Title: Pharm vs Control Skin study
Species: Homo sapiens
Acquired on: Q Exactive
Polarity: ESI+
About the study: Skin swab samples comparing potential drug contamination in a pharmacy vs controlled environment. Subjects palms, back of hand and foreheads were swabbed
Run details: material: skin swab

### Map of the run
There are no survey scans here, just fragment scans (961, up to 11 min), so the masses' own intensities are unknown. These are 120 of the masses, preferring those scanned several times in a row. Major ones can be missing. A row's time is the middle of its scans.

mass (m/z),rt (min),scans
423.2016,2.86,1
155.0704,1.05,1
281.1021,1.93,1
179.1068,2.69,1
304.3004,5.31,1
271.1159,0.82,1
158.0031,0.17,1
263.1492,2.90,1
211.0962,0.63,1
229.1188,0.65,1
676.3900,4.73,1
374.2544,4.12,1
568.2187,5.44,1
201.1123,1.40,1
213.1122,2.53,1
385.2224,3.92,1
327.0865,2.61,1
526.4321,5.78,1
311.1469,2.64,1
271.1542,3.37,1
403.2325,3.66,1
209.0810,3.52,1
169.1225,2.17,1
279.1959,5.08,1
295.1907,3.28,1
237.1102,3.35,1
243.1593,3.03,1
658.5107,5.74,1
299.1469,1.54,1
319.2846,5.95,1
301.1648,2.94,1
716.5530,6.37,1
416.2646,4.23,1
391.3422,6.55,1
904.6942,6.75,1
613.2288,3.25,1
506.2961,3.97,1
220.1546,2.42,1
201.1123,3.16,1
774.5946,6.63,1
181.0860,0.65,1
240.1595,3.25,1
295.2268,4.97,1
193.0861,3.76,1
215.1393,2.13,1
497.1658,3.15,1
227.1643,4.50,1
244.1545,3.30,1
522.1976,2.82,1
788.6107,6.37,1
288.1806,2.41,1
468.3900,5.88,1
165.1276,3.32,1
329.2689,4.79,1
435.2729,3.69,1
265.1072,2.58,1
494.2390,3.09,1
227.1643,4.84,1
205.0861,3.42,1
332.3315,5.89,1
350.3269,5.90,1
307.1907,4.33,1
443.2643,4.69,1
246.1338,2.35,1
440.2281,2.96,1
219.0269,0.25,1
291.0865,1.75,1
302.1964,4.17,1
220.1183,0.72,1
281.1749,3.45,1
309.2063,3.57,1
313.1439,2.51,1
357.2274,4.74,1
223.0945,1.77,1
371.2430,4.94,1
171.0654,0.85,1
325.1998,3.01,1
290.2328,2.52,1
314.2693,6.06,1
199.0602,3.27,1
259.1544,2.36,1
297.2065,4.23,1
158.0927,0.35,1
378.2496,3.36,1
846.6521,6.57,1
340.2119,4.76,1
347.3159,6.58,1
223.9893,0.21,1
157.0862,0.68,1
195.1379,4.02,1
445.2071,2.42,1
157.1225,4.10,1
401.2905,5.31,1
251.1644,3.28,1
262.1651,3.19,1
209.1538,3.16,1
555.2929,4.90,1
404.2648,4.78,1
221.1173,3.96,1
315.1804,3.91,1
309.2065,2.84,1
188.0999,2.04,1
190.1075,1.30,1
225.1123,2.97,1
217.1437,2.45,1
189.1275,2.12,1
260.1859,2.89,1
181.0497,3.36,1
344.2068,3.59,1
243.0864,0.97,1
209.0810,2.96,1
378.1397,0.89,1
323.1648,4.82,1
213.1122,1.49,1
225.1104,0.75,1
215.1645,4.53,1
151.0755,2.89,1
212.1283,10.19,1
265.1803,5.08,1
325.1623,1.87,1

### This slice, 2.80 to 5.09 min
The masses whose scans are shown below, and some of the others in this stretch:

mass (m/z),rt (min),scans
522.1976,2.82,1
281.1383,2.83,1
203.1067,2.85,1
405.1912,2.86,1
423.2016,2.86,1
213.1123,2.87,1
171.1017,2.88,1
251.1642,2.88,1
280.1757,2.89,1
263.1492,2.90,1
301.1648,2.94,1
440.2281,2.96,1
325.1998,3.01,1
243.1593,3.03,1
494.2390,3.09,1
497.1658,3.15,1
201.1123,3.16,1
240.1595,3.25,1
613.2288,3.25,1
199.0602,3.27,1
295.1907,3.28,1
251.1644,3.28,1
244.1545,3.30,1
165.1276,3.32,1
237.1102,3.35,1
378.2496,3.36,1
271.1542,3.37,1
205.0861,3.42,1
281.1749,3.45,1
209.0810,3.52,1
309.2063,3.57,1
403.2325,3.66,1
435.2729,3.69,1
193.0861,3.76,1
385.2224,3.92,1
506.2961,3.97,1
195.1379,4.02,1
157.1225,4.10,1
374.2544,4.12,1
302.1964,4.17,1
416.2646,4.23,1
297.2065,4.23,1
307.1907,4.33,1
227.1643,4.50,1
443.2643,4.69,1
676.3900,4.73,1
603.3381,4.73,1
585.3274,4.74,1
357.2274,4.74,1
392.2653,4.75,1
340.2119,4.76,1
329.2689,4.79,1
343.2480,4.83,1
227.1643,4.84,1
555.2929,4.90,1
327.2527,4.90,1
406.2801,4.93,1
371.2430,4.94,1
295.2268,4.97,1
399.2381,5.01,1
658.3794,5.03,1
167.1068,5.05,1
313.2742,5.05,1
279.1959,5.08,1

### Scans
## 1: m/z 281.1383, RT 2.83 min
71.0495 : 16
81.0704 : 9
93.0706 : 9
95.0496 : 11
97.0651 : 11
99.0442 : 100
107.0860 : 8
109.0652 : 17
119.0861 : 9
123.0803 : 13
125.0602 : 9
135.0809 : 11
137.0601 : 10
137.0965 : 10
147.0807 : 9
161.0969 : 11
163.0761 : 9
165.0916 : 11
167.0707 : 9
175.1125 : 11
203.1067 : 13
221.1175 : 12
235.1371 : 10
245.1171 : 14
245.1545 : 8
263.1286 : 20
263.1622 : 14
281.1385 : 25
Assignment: Ion formula C15H21O5+; adduct and structure open.
Possible structures for C15H20O5 [M+H]+ (probability): Phaseic acid, CC(C=CC1(O)C2(C)COC1(C)CC(=O)C2)=CC(=O)O (12%) | none of these (88%)
Peak formulas, by exact mass: 71.0495 C4H7O+ | 81.0704 C6H9+ | 93.0706 C7H9+ (loss of C8H12O5) | 95.0496 C6H7O+ (loss of C9H14O4) | 97.0651 C6H9O+ (loss of C9H12O4) | 99.0442 C5H7O2+ (loss of C10H14O3) | 107.0860 C8H11+ (loss of C7H10O5) | 109.0652 C7H9O+ (loss of C8H12O4) | 119.0861 C9H11+ (loss of C6H10O5) | 125.0602 C7H9O2+ (loss of C8H12O3) | 135.0809 C9H11O+ (loss of C6H10O4) | 137.0601 C8H9O2+ (loss of C7H12O3) | 137.0965 C9H13O+ (loss of C6H8O4) | 147.0807 C10H11O+ (loss of C5H10O4) | 161.0969 C11H13O+ (loss of C4H8O4) | 163.0761 C10H11O2+ (loss of C5H10O3) | 165.0916 C10H13O2+ (loss of C5H8O3) | 167.0707 C9H11O3+ (loss of C6H10O2) | 175.1125 C12H15O+ (loss of C3H6O4) | 203.1067 C13H15O2+ (loss of C2H6O3) | 221.1175 C13H17O3+ (loss of C2H4O2) | 245.1171 C15H17O3+ (loss of 2 H2O) | 263.1286 C15H19O4+ (loss of H2O) | 281.1385 precursor

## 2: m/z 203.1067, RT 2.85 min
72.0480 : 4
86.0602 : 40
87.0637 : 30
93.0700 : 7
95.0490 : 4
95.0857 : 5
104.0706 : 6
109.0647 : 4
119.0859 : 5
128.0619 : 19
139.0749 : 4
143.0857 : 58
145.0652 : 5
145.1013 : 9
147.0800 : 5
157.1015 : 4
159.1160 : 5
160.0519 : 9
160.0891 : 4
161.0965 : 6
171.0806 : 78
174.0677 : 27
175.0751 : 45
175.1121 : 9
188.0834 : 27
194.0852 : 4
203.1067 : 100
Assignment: Ion formula C13H15O2+; adduct and structure open.
Peak formulas, by exact mass: 93.0700 C7H9+ (loss of C6H6O2) | 95.0490 C6H7O+ (loss of C7H8O) | 95.0857 C7H11+ (loss of C6H4O2) | 109.0647 C7H9O+ (loss of C6H6O) | 119.0859 C9H11+ (loss of C4H4O2) | 128.0619 C10H8+• | 139.0749 C8H11O2+ (loss of C5H4) | 143.0857 C11H11+ (loss of C2H4O2) | 145.0652 C10H9O+ (loss of C3H6O) | 145.1013 C11H13+ (loss of C2H2O2) | 147.0800 C10H11O+ (loss of C3H4O) | 157.1015 C12H13+ (loss of CH2O2) | 159.1160 C12H15+ (loss of CO2) | 160.0519 C10H8O2+• | 161.0965 C11H13O+ (loss of C2H2O) | 171.0806 C12H11O+ (loss of CH4O) | 174.0677 C11H10O2+• | 175.0751 C11H11O2+ (loss of C2H4) | 175.1121 C12H15O+ (loss of CO) | 188.0834 C12H12O2+• | 203.1067 precursor

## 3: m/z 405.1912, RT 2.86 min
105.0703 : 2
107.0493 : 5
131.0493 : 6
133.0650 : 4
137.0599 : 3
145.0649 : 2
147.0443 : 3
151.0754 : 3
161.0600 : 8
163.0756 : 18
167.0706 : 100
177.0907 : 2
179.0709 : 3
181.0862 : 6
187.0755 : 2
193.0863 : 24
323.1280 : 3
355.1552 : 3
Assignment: Ion formula C22H29O7+; adduct and structure open.
Peak formulas, by exact mass: 107.0493 C7H7O+ | 131.0493 C9H7O+ | 161.0600 C10H9O2+ | 163.0756 C10H11O2+ | 167.0706 C9H11O3+ | 181.0862 C10H13O3+ | 193.0863 C11H13O3+

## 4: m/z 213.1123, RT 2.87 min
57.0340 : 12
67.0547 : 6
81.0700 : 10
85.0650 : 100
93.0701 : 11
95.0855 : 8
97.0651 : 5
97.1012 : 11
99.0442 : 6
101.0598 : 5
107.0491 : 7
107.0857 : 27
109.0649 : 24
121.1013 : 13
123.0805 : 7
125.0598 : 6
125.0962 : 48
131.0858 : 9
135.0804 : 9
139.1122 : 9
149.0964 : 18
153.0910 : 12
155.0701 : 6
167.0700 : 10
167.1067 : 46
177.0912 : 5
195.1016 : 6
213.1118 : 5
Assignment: Ion C11H17O4+, likely [M+H]+ of C11H16O4; structure open.
Peak formulas, by exact mass: 57.0340 C3H5O+ (loss of C8H12O3) | 67.0547 C5H7+ (loss of C6H10O4) | 81.0700 C6H9+ (loss of C5H8O4) | 85.0650 C5H9O+ (loss of C6H8O3) | 93.0701 C7H9+ (loss of C4H8O4) | 95.0855 C7H11+ (loss of C4H6O4) | 97.0651 C6H9O+ (loss of C5H8O3) | 97.1012 C7H13+ (loss of C4H4O4) | 99.0442 C5H7O2+ (loss of C6H10O2) | 101.0598 C5H9O2+ (loss of C6H8O2) | 107.0491 C7H7O+ (loss of C4H10O3) | 107.0857 C8H11+ (loss of C3H6O4) | 109.0649 C7H9O+ (loss of C4H8O3) | 121.1013 C9H13+ (loss of C2H4O4) | 125.0598 C7H9O2+ (loss of C4H8O2) | 125.0962 C8H13O+ (loss of C3H4O3) | 131.0858 C10H11+ | 135.0804 C9H11O+ (loss of C2H6O3) | 139.1122 C9H15O+ (loss of C2H2O3) | 149.0964 C10H13O+ (loss of CH2O2 + H2O) | 153.0910 C9H13O2+ (loss of C2H4O2) | 155.0701 C8H11O3+ (loss of C3H6O) | 167.0700 C9H11O3+ (loss of C2H6O) | 167.1067 C10H15O2+ (loss of CH2O2) | 177.0912 C11H13O2+ (loss of 2 H2O) | 195.1016 C11H15O3+ (loss of H2O) | 213.1118 precursor

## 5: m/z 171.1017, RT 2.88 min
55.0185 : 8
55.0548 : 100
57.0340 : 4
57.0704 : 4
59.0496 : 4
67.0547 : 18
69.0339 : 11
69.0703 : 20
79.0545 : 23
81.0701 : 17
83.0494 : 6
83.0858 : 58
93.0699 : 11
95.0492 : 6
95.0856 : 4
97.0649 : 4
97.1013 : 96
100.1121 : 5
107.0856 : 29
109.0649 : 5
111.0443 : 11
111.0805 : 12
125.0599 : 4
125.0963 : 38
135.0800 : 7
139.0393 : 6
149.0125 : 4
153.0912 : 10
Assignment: Ion formula C9H15O3+; adduct and structure open.
Peak formulas, by exact mass: 55.0185 C3H3O+ (loss of C6H12O2) | 55.0548 C4H7+ (loss of C5H8O3) | 59.0496 C3H7O+ (loss of C6H8O2) | 67.0547 C5H7+ (loss of C4H8O3) | 69.0339 C4H5O+ (loss of C5H10O2) | 69.0703 C5H9+ (loss of C4H6O3) | 79.0545 C6H7+ (loss of C3H8O3) | 81.0701 C6H9+ (loss of C3H6O3) | 83.0494 C5H7O+ (loss of C4H8O2) | 83.0858 C6H11+ (loss of C3H4O3) | 93.0699 C7H9+ (loss of C2H6O3) | 95.0492 C6H7O+ (loss of C3H8O2) | 95.0856 C7H11+ (loss of C2H4O3) | 97.0649 C6H9O+ (loss of C3H6O2) | 97.1013 C7H13+ (loss of C2H2O3) | 107.0856 C8H11+ (loss of CH2O2 + H2O) | 109.0649 C7H9O+ (loss of C2H6O2) | 111.0443 C6H7O2+ (loss of C3H8O) | 111.0805 C7H11O+ (loss of C2H4O2) | 125.0963 C8H13O+ (loss of CH2O2) | 135.0800 C9H11O+ (loss of 2 H2O) | 153.0912 C9H13O2+ (loss of H2O)

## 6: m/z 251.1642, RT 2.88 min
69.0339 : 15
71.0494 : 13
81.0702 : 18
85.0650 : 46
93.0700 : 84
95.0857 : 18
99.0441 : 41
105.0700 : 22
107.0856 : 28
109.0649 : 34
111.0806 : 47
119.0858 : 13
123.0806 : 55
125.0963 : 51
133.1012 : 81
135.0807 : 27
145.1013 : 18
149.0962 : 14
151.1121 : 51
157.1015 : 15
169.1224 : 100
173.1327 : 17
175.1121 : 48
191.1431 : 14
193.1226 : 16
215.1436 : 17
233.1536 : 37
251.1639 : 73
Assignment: Ion formula C15H23O3+; adduct and structure open.
Peak formulas, by exact mass: 69.0339 C4H5O+ (loss of C11H18O2) | 71.0494 C4H7O+ (loss of C11H16O2) | 81.0702 C6H9+ (loss of C9H14O3) | 85.0650 C5H9O+ (loss of C10H14O2) | 93.0700 C7H9+ (loss of C8H14O3) | 95.0857 C7H11+ (loss of C8H12O3) | 99.0441 C5H7O2+ (loss of C10H16O) | 105.0700 C8H9+ (loss of C7H14O3) | 107.0856 C8H11+ (loss of C7H12O3) | 109.0649 C7H9O+ (loss of C8H14O2) | 111.0806 C7H11O+ (loss of C8H12O2) | 119.0858 C9H11+ (loss of C6H12O3) | 125.0963 C8H13O+ (loss of C7H10O2) | 133.1012 C10H13+ (loss of C5H10O3) | 135.0807 C9H11O+ (loss of C6H12O2) | 145.1013 C11H13+ (loss of C4H10O3) | 149.0962 C10H13O+ (loss of C5H10O2) | 151.1121 C10H15O+ (loss of C5H8O2) | 157.1015 C12H13+ | 169.1224 C10H17O2+ (loss of C5H6O) | 173.1327 C13H17+ (loss of C2H6O3) | 175.1121 C12H15O+ (loss of C3H8O2) | 191.1431 C13H19O+ (loss of C2H4O2) | 193.1226 C12H17O2+ (loss of C3H6O) | 215.1436 C15H19O+ (loss of 2 H2O) | 233.1536 C15H21O2+ (loss of H2O) | 251.1639 precursor

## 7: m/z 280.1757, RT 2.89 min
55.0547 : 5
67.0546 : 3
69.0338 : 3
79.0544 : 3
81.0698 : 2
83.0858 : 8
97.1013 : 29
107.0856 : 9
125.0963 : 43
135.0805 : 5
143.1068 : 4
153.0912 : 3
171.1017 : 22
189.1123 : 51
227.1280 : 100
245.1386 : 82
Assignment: Ion C12H26NO6+, likely [M+NH4]+ of C12H22O6; structure open.
Peak formulas, by exact mass: 55.0547 C4H7+ | 83.0858 C6H11+ (loss of C6H15NO6) | 97.1013 C7H13+ (loss of C5H13NO6) | 107.0856 C8H11+ | 125.0963 C8H13O+ | 135.0805 C9H11O+ | 143.1068 C8H15O2+ (loss of C4H11NO4) | 171.1017 C9H15O3+ | 189.1123 C9H17O4+ (loss of C3H9NO2) | 227.1280 C12H19O4+ (loss of 2 H2O + NH3) | 245.1386 C12H21O5+ (loss of H2O + NH3)

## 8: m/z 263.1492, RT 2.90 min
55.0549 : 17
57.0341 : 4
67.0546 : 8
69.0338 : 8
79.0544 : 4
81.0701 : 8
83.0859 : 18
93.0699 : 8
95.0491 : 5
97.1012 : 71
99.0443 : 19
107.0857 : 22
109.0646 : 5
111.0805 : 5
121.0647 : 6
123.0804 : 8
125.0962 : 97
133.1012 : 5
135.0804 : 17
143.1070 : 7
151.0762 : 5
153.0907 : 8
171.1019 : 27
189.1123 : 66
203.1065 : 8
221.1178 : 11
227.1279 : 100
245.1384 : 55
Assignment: Elutes with scan 7, and together they fit one molecule, C12H22O6, as [M+NH4]+ there and [M+H]+ here. [M+H]+ of C12H22O6. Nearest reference: MG 9:1;O2; the fit is partial.
Peak formulas, by exact mass: 55.0549 C4H7+ | 57.0341 C3H5O+ | 67.0546 C5H7+ (loss of C7H16O6) | 69.0338 C4H5O+ (loss of C8H18O5) | 79.0544 C6H7+ | 81.0701 C6H9+ (loss of C6H14O6) | 83.0859 C6H11+ (loss of C6H12O6) | 93.0699 C7H9+ | 97.1012 C7H13+ (loss of C5H10O6) | 107.0857 C8H11+ | 111.0805 C7H11O+ (loss of C5H12O5) | 125.0962 C8H13O+ (loss of C4H10O5) | 135.0804 C9H11O+ | 143.1070 C8H15O2+ (loss of C4H8O4) | 153.0907 C9H13O2+ | 171.1019 C9H15O3+ (loss of C3H8O3) | 189.1123 C9H17O4+ (loss of C3H6O2) | 227.1279 C12H19O4+ (loss of 2 H2O) | 245.1384 C12H21O5+ (loss of H2O)

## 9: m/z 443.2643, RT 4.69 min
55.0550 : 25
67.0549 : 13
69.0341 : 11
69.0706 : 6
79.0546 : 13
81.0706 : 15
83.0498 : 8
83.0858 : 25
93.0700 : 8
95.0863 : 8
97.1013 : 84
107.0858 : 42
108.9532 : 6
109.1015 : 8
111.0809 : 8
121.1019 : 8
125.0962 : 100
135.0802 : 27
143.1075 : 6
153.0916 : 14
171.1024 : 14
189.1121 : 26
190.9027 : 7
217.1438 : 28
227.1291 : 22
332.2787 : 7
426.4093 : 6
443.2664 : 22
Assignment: Best ion formula, uncertain: C23H39O8+.
Peak formulas, by exact mass: 55.0550 C4H7+ | 67.0549 C5H7+ | 69.0341 C4H5O+ | 69.0706 C5H9+ | 79.0546 C6H7+ | 81.0706 C6H9+ | 83.0498 C5H7O+ | 83.0858 C6H11+ | 93.0700 C7H9+ | 95.0863 C7H11+ | 97.1013 C7H13+ | 107.0858 C8H11+ | 109.1015 C8H13+ | 111.0809 C7H11O+ | 121.1019 C9H13+ | 125.0962 C8H13O+ | 135.0802 C9H11O+ | 143.1075 C8H15O2+ | 153.0916 C9H13O2+ | 171.1024 C9H15O3+ | 189.1121 C9H17O4+ | 217.1438 C11H21O4+ | 443.2664 precursor

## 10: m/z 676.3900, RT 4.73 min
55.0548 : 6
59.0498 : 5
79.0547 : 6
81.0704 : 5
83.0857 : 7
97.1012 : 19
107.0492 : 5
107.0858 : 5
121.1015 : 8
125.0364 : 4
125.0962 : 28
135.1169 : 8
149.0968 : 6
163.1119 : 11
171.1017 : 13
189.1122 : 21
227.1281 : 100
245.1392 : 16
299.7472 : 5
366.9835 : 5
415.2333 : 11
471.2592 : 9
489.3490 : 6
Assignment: Ion C33H58NO13+, likely [M+NH4]+ of C33H54O13; structure open. A better scan would help confirm this.
Peak formulas, by exact mass: 55.0548 C4H7+ | 59.0498 C3H7O+ | 79.0547 C6H7+ | 81.0704 C6H9+ | 83.0857 C6H11+ | 97.1012 C7H13+ | 107.0492 C7H7O+ | 107.0858 C8H11+ | 121.1015 C9H13+ | 125.0962 C8H13O+ | 135.1169 C10H15+ | 149.0968 C10H13O+ | 163.1119 C11H15O+ | 171.1017 C9H15O3+ | 189.1122 C9H17O4+ | 227.1281 C12H19O4+ | 245.1392 C12H21O5+ | 415.2333 C21H35O8+ | 471.2592 C24H39O9+

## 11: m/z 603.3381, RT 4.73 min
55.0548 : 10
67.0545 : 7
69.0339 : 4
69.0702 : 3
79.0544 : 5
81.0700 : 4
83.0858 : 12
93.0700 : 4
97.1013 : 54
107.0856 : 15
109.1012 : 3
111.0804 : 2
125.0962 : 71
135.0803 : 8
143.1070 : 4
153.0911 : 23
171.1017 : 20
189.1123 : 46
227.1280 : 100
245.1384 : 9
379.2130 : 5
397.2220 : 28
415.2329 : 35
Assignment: Best ion formula, uncertain: C30H51O12+.
Peak formulas, by exact mass: 55.0548 C4H7+ | 67.0545 C5H7+ | 69.0339 C4H5O+ | 79.0544 C6H7+ | 81.0700 C6H9+ | 83.0858 C6H11+ | 93.0700 C7H9+ | 97.1013 C7H13+ | 107.0856 C8H11+ | 125.0962 C8H13O+ | 135.0803 C9H11O+ | 153.0911 C9H13O2+ | 171.1017 C9H15O3+ | 189.1123 C9H17O4+ | 227.1280 C12H19O4+ | 245.1384 C12H21O5+ | 379.2130 C21H31O6+ | 397.2220 C21H33O7+ | 415.2329 C21H35O8+ (loss of C9H16O4)

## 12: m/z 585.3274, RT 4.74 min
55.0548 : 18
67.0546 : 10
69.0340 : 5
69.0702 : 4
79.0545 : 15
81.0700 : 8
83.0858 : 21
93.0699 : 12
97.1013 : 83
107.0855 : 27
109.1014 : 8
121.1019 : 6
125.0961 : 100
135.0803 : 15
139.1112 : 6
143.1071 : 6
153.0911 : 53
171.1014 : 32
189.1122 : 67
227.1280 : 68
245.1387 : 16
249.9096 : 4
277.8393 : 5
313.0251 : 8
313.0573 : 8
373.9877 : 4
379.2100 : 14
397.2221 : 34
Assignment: Best ion formula, uncertain: C30H49O11+.
Peak formulas, by exact mass: 55.0548 C4H7+ | 67.0546 C5H7+ | 69.0340 C4H5O+ | 69.0702 C5H9+ | 79.0545 C6H7+ | 81.0700 C6H9+ | 83.0858 C6H11+ | 93.0699 C7H9+ | 97.1013 C7H13+ | 107.0855 C8H11+ | 109.1014 C8H13+ | 121.1019 C9H13+ | 125.0961 C8H13O+ | 135.0803 C9H11O+ | 139.1112 C9H15O+ | 143.1071 C8H15O2+ | 153.0911 C9H13O2+ | 171.1014 C9H15O3+ | 189.1122 C9H17O4+ | 227.1280 C12H19O4+ | 245.1387 C12H21O5+ | 397.2221 C21H33O7+ (loss of C9H16O4)

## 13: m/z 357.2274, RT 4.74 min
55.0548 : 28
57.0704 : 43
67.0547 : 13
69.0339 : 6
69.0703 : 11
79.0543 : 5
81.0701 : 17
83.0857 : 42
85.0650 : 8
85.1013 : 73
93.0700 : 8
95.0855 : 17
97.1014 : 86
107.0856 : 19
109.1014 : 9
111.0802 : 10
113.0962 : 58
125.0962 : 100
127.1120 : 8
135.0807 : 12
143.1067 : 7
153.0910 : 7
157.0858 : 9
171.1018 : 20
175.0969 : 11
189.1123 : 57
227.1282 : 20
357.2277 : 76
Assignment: Best ion formula, uncertain: C19H33O6+. This spectrum alone may not be enough to confirm it.
Peak formulas, by exact mass: 55.0548 C4H7+ | 57.0704 C4H9+ | 67.0547 C5H7+ | 69.0339 C4H5O+ | 69.0703 C5H9+ | 79.0543 C6H7+ | 81.0701 C6H9+ | 83.0857 C6H11+ | 85.0650 C5H9O+ | 85.1013 C6H13+ | 93.0700 C7H9+ | 95.0855 C7H11+ | 97.1014 C7H13+ | 107.0856 C8H11+ | 109.1014 C8H13+ | 111.0802 C7H11O+ | 113.0962 C7H13O+ | 125.0962 C8H13O+ | 127.1120 C8H15O+ | 135.0807 C9H11O+ | 143.1067 C8H15O2+ | 153.0910 C9H13O2+ | 157.0858 C8H13O3+ | 171.1018 C9H15O3+ (loss of C10H18O3) | 175.0969 C8H15O4+ (loss of C11H18O2) | 189.1123 C9H17O4+ (loss of C10H16O2) | 227.1282 C12H19O4+ (loss of C7H14O2) | 357.2277 precursor

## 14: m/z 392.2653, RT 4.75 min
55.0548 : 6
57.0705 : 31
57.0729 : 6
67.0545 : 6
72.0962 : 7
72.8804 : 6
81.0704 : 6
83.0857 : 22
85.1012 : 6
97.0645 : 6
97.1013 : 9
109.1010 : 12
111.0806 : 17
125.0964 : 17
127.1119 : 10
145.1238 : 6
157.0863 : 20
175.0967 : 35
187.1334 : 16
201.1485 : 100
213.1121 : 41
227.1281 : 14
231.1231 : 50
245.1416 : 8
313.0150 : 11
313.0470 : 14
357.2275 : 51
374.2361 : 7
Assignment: Best ion formula, uncertain: C19H38NO7+.
Peak formulas, by exact mass: 55.0548 C4H7+ | 57.0705 C4H9+ | 67.0545 C5H7+ | 81.0704 C6H9+ | 83.0857 C6H11+ | 85.1012 C6H13+ | 97.0645 C6H9O+ | 97.1013 C7H13+ | 109.1010 C8H13+ | 111.0806 C7H11O+ | 125.0964 C8H13O+ | 127.1119 C8H15O+ | 157.0863 C8H13O3+ | 175.0967 C8H15O4+ | 187.1334 C10H19O3+ | 201.1485 C11H21O3+ (loss of C8H17NO4) | 213.1121 C11H17O4+ | 231.1231 C11H19O5+ (loss of C8H19NO2) | 357.2275 C19H33O6+ (loss of H2O + NH3)

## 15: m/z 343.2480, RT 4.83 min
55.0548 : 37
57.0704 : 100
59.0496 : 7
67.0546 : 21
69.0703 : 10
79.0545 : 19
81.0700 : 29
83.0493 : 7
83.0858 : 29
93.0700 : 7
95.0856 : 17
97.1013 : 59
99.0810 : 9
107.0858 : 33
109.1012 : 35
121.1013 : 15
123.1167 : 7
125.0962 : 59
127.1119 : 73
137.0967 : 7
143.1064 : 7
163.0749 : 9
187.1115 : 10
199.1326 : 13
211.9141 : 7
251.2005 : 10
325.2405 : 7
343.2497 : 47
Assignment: Best ion formula, uncertain: C19H35O5+.
Peak formulas, by exact mass: 55.0548 C4H7+ | 57.0704 C4H9+ | 59.0496 C3H7O+ | 67.0546 C5H7+ | 69.0703 C5H9+ | 79.0545 C6H7+ | 81.0700 C6H9+ | 83.0493 C5H7O+ | 83.0858 C6H11+ | 93.0700 C7H9+ | 95.0856 C7H11+ | 97.1013 C7H13+ | 99.0810 C6H11O+ | 107.0858 C8H11+ | 109.1012 C8H13+ | 121.1013 C9H13+ | 123.1167 C9H15+ | 125.0962 C8H13O+ | 127.1119 C8H15O+ | 137.0967 C9H13O+ | 143.1064 C8H15O2+ | 163.0749 C10H11O2+ | 187.1115 C13H15O+ | 199.1326 C11H19O3+ (loss of C8H16O2) | 251.2005 C16H27O2+ (loss of C3H8O3) | 343.2497 precursor

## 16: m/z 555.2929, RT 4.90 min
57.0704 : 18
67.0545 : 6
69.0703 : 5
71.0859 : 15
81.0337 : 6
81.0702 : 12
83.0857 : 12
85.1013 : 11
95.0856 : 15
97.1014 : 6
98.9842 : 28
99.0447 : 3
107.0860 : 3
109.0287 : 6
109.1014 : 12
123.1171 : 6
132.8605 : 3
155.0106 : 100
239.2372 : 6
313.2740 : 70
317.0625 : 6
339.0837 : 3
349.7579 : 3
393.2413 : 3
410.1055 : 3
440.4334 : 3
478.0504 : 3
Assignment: Likely the lipid LPI 16:0 (C25H49O12P, [M+H-H2O]+).
Peak formulas, by exact mass: 57.0704 C4H9+ | 67.0545 C5H7+ | 69.0703 C5H9+ | 71.0859 C5H11+ | 81.0337 C5H5O+ | 81.0702 C6H9+ | 83.0857 C6H11+ | 85.1013 C6H13+ | 95.0856 C7H11+ | 97.1014 C7H13+ | 98.9842 H4O4P+ | 109.0287 C6H5O2+ | 109.1014 C8H13+ | 123.1171 C9H15+ | 155.0106 C3H8O5P+ | 239.2372 C16H31O+ | 313.2740 C19H37O3+

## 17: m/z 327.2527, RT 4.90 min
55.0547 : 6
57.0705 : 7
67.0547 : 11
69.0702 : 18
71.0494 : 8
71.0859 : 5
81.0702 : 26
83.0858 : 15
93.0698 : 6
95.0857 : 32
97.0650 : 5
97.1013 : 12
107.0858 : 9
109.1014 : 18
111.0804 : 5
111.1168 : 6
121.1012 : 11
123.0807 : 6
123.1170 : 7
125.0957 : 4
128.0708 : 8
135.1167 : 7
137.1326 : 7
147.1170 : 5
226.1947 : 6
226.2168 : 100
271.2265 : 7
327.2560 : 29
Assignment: Best ion formula, uncertain: C19H35O4+. A better scan would help confirm this.
Peak formulas, by exact mass: 55.0547 C4H7+ | 57.0705 C4H9+ | 67.0547 C5H7+ | 69.0702 C5H9+ | 71.0494 C4H7O+ | 71.0859 C5H11+ | 81.0702 C6H9+ | 83.0858 C6H11+ | 93.0698 C7H9+ | 95.0857 C7H11+ | 97.0650 C6H9O+ | 97.1013 C7H13+ | 107.0858 C8H11+ | 109.1014 C8H13+ | 111.0804 C7H11O+ | 111.1168 C8H15+ | 121.1012 C9H13+ | 123.1170 C9H15+ | 125.0957 C8H13O+ | 135.1167 C10H15+ (loss of C9H20O4) | 137.1326 C10H17+ (loss of C9H18O4) | 147.1170 C11H15+ | 271.2265 C16H31O3+ (loss of C3H4O) | 327.2560 precursor

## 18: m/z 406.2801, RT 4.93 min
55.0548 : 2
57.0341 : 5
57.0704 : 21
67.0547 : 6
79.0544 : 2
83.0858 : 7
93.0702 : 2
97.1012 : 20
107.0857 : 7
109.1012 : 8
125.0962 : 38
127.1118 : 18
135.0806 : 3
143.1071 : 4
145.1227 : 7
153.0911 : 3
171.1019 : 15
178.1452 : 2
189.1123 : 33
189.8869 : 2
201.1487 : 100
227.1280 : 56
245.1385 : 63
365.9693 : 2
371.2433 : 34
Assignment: Best ion formula, uncertain: C20H40NO7+.
Peak formulas, by exact mass: 57.0341 C3H5O+ | 57.0704 C4H9+ | 67.0547 C5H7+ | 83.0858 C6H11+ | 97.1012 C7H13+ | 107.0857 C8H11+ | 109.1012 C8H13+ | 125.0962 C8H13O+ | 127.1118 C8H15O+ | 145.1227 C8H17O2+ | 171.1019 C9H15O3+ | 189.1123 C9H17O4+ | 201.1487 C11H21O3+ | 245.1385 C12H21O5+ (loss of C8H19NO2) | 371.2433 C20H35O6+ (loss of H2O + NH3)

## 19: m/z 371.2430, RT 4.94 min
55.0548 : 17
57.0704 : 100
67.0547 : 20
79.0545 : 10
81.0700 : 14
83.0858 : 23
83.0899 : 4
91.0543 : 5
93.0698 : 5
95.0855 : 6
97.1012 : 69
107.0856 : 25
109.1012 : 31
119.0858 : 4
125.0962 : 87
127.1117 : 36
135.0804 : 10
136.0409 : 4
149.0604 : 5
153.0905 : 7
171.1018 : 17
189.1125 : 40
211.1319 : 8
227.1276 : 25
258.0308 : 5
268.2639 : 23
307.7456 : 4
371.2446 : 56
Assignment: Best ion formula, uncertain: C20H35O6+.
Peak formulas, by exact mass: 55.0548 C4H7+ | 57.0704 C4H9+ | 67.0547 C5H7+ | 79.0545 C6H7+ | 81.0700 C6H9+ | 83.0858 C6H11+ | 91.0543 C7H7+ | 93.0698 C7H9+ | 95.0855 C7H11+ | 97.1012 C7H13+ | 107.0856 C8H11+ | 109.1012 C8H13+ | 125.0962 C8H13O+ | 127.1117 C8H15O+ | 135.0804 C9H11O+ | 149.0604 C9H9O2+ | 153.0905 C9H13O2+ | 171.1018 C9H15O3+ | 189.1125 C9H17O4+ (loss of C11H18O2) | 227.1276 C12H19O4+ (loss of C8H16O2) | 371.2446 precursor

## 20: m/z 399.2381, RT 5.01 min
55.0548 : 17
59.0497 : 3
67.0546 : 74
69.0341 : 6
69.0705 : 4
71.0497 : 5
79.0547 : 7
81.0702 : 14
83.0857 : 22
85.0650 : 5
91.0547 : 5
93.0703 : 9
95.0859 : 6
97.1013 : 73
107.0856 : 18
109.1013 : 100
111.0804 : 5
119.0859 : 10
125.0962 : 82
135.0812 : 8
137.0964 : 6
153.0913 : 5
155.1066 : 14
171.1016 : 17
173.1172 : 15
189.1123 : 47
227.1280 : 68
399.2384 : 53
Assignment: Ion C21H35O7+, likely [M+H]+ of C21H34O7; structure open.
Peak formulas, by exact mass: 55.0548 C4H7+ | 67.0546 C5H7+ | 69.0341 C4H5O+ | 71.0497 C4H7O+ | 79.0547 C6H7+ | 81.0702 C6H9+ | 83.0857 C6H11+ | 85.0650 C5H9O+ | 91.0547 C7H7+ | 93.0703 C7H9+ | 95.0859 C7H11+ | 97.1013 C7H13+ | 107.0856 C8H11+ | 109.1013 C8H13+ | 111.0804 C7H11O+ | 119.0859 C9H11+ | 125.0962 C8H13O+ | 135.0812 C9H11O+ | 137.0964 C9H13O+ | 153.0913 C9H13O2+ | 155.1066 C9H15O2+ | 171.1016 C9H15O3+ | 173.1172 C9H17O3+ | 189.1123 C9H17O4+ | 227.1280 C12H19O4+ (loss of C9H16O3) | 399.2384 precursor

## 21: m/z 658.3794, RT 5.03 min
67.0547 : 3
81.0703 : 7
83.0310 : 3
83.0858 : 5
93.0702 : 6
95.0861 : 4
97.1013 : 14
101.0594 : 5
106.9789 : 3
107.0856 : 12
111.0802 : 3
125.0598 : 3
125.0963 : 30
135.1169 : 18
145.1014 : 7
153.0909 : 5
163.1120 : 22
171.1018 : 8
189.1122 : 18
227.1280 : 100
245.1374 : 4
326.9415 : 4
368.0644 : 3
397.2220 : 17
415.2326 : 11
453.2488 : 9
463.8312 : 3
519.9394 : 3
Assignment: Ion C33H56NO12+, likely [M+NH4]+ of C33H52O12; structure open. A better scan would help confirm this.
Peak formulas, by exact mass: 81.0703 C6H9+ | 83.0858 C6H11+ | 93.0702 C7H9+ | 97.1013 C7H13+ | 101.0594 C5H9O2+ | 107.0856 C8H11+ | 125.0963 C8H13O+ | 135.1169 C10H15+ | 145.1014 C11H13+ | 153.0909 C9H13O2+ | 163.1120 C11H15O+ | 171.1018 C9H15O3+ | 189.1122 C9H17O4+ | 227.1280 C12H19O4+ | 397.2220 C21H33O7+ | 415.2326 C21H35O8+ | 453.2488 C24H37O8+

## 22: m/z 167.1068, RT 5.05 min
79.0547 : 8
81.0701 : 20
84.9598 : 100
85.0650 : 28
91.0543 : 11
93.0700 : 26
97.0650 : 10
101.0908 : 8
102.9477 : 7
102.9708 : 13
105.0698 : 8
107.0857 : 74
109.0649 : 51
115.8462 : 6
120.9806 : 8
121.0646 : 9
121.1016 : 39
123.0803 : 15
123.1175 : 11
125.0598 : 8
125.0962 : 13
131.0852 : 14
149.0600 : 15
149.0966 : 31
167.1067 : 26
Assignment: Ion formula C10H15O2+; adduct and structure open.
Peak formulas, by exact mass: 79.0547 C6H7+ (loss of C4H8O2) | 81.0701 C6H9+ (loss of C4H6O2) | 85.0650 C5H9O+ (loss of C5H6O) | 91.0543 C7H7+ (loss of C3H8O2) | 93.0700 C7H9+ (loss of C3H6O2) | 97.0650 C6H9O+ (loss of C4H6O) | 105.0698 C8H9+ (loss of C2H6O2) | 107.0857 C8H11+ (loss of C2H4O2) | 109.0649 C7H9O+ (loss of C3H6O) | 121.0646 C8H9O+ (loss of C2H6O) | 121.1016 C9H13+ (loss of CH2O2) | 123.1175 C9H15+ (loss of CO2) | 125.0598 C7H9O2+ (loss of C3H6) | 125.0962 C8H13O+ (loss of C2H2O) | 131.0852 C10H11+ (loss of 2 H2O) | 149.0966 C10H13O+ (loss of H2O) | 167.1067 precursor

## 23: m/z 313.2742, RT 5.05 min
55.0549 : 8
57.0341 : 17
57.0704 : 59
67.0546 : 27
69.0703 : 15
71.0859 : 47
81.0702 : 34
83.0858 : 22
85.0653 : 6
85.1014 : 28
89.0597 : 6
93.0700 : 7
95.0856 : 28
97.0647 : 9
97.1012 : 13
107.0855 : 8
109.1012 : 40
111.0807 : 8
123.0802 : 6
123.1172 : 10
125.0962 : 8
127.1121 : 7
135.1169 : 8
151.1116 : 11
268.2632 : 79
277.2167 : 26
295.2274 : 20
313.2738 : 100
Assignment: Ion formula C19H37O3+; adduct and structure open.
Peak formulas, by exact mass: 55.0549 C4H7+ | 57.0341 C3H5O+ | 57.0704 C4H9+ | 67.0546 C5H7+ | 69.0703 C5H9+ | 71.0859 C5H11+ | 81.0702 C6H9+ | 83.0858 C6H11+ | 85.0653 C5H9O+ | 85.1014 C6H13+ | 93.0700 C7H9+ | 95.0856 C7H11+ | 97.0647 C6H9O+ | 97.1012 C7H13+ | 107.0855 C8H11+ | 109.1012 C8H13+ | 111.0807 C7H11O+ | 123.1172 C9H15+ (loss of C10H22O3) | 125.0962 C8H13O+ (loss of C11H24O2) | 127.1121 C8H15O+ (loss of C11H22O2) | 135.1169 C10H15+ | 151.1116 C10H15O+ | 313.2738 precursor

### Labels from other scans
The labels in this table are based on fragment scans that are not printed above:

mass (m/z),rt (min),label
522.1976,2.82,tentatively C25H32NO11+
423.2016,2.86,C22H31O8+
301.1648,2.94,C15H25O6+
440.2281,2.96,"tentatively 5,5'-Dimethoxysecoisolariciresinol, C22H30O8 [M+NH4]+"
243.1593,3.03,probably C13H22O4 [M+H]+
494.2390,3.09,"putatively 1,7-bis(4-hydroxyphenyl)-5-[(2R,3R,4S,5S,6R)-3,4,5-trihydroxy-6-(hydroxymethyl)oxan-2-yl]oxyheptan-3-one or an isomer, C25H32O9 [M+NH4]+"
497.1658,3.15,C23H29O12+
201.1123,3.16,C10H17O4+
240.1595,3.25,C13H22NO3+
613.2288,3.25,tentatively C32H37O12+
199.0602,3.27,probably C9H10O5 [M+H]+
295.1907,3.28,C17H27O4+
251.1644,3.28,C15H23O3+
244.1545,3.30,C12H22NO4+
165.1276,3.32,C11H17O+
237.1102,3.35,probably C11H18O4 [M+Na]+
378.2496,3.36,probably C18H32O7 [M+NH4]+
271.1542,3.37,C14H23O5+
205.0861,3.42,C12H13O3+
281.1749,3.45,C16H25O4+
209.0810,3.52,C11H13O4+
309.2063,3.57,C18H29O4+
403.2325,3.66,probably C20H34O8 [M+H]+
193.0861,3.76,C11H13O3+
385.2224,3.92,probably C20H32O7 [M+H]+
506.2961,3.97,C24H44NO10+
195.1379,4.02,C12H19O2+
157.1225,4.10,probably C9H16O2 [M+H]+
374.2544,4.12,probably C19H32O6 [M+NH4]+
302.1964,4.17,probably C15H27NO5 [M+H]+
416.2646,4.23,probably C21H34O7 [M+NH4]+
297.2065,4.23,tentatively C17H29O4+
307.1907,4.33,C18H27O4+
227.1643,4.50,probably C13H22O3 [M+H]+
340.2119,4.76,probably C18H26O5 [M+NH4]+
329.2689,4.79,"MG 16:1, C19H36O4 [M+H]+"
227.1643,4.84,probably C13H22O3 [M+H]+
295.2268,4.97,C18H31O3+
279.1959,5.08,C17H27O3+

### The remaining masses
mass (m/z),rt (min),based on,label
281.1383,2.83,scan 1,C15H21O5+
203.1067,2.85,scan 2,C13H15O2+
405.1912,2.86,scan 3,C22H29O7+
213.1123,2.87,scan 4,probably C11H16O4 [M+H]+
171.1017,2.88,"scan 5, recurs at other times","C9H15O3+ (perhaps background, or a peak's tail)"
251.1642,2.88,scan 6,C15H23O3+
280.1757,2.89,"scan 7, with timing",probably [M+NH4]+ of the molecule that gives 263.1492 (tentatively MG 9:1;O2 or an isomer)
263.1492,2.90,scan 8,"tentatively MG 9:1;O2 or an isomer, C12H22O6 [M+H]+"
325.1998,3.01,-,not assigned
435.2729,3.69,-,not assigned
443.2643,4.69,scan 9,tentatively C23H39O8+
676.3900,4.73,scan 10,probably C33H54O13 [M+NH4]+
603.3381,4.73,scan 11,tentatively C30H51O12+
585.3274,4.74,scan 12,tentatively C30H49O11+
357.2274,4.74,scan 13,tentatively C19H33O6+
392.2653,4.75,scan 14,tentatively C19H38NO7+
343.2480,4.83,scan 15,tentatively C19H35O5+
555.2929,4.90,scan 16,"likely LPI 16:0, C25H49O12P [M+H-H2O]+"
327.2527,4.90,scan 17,tentatively C19H35O4+
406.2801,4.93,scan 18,tentatively C20H40NO7+
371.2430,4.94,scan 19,tentatively C20H35O6+
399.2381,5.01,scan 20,probably C21H34O7 [M+H]+
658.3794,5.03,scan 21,probably C33H52O12 [M+NH4]+
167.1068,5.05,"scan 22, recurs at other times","C10H15O2+ (perhaps background, or a peak's tail)"
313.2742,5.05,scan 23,C19H37O3+

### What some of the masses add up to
- At 2.90 min, 2 masses probably come from one molecule, tentatively MG 9:1;O2 or an isomer (C12H22O6): 263.1492 [M+H]+ and 280.1757 [M+NH4]+.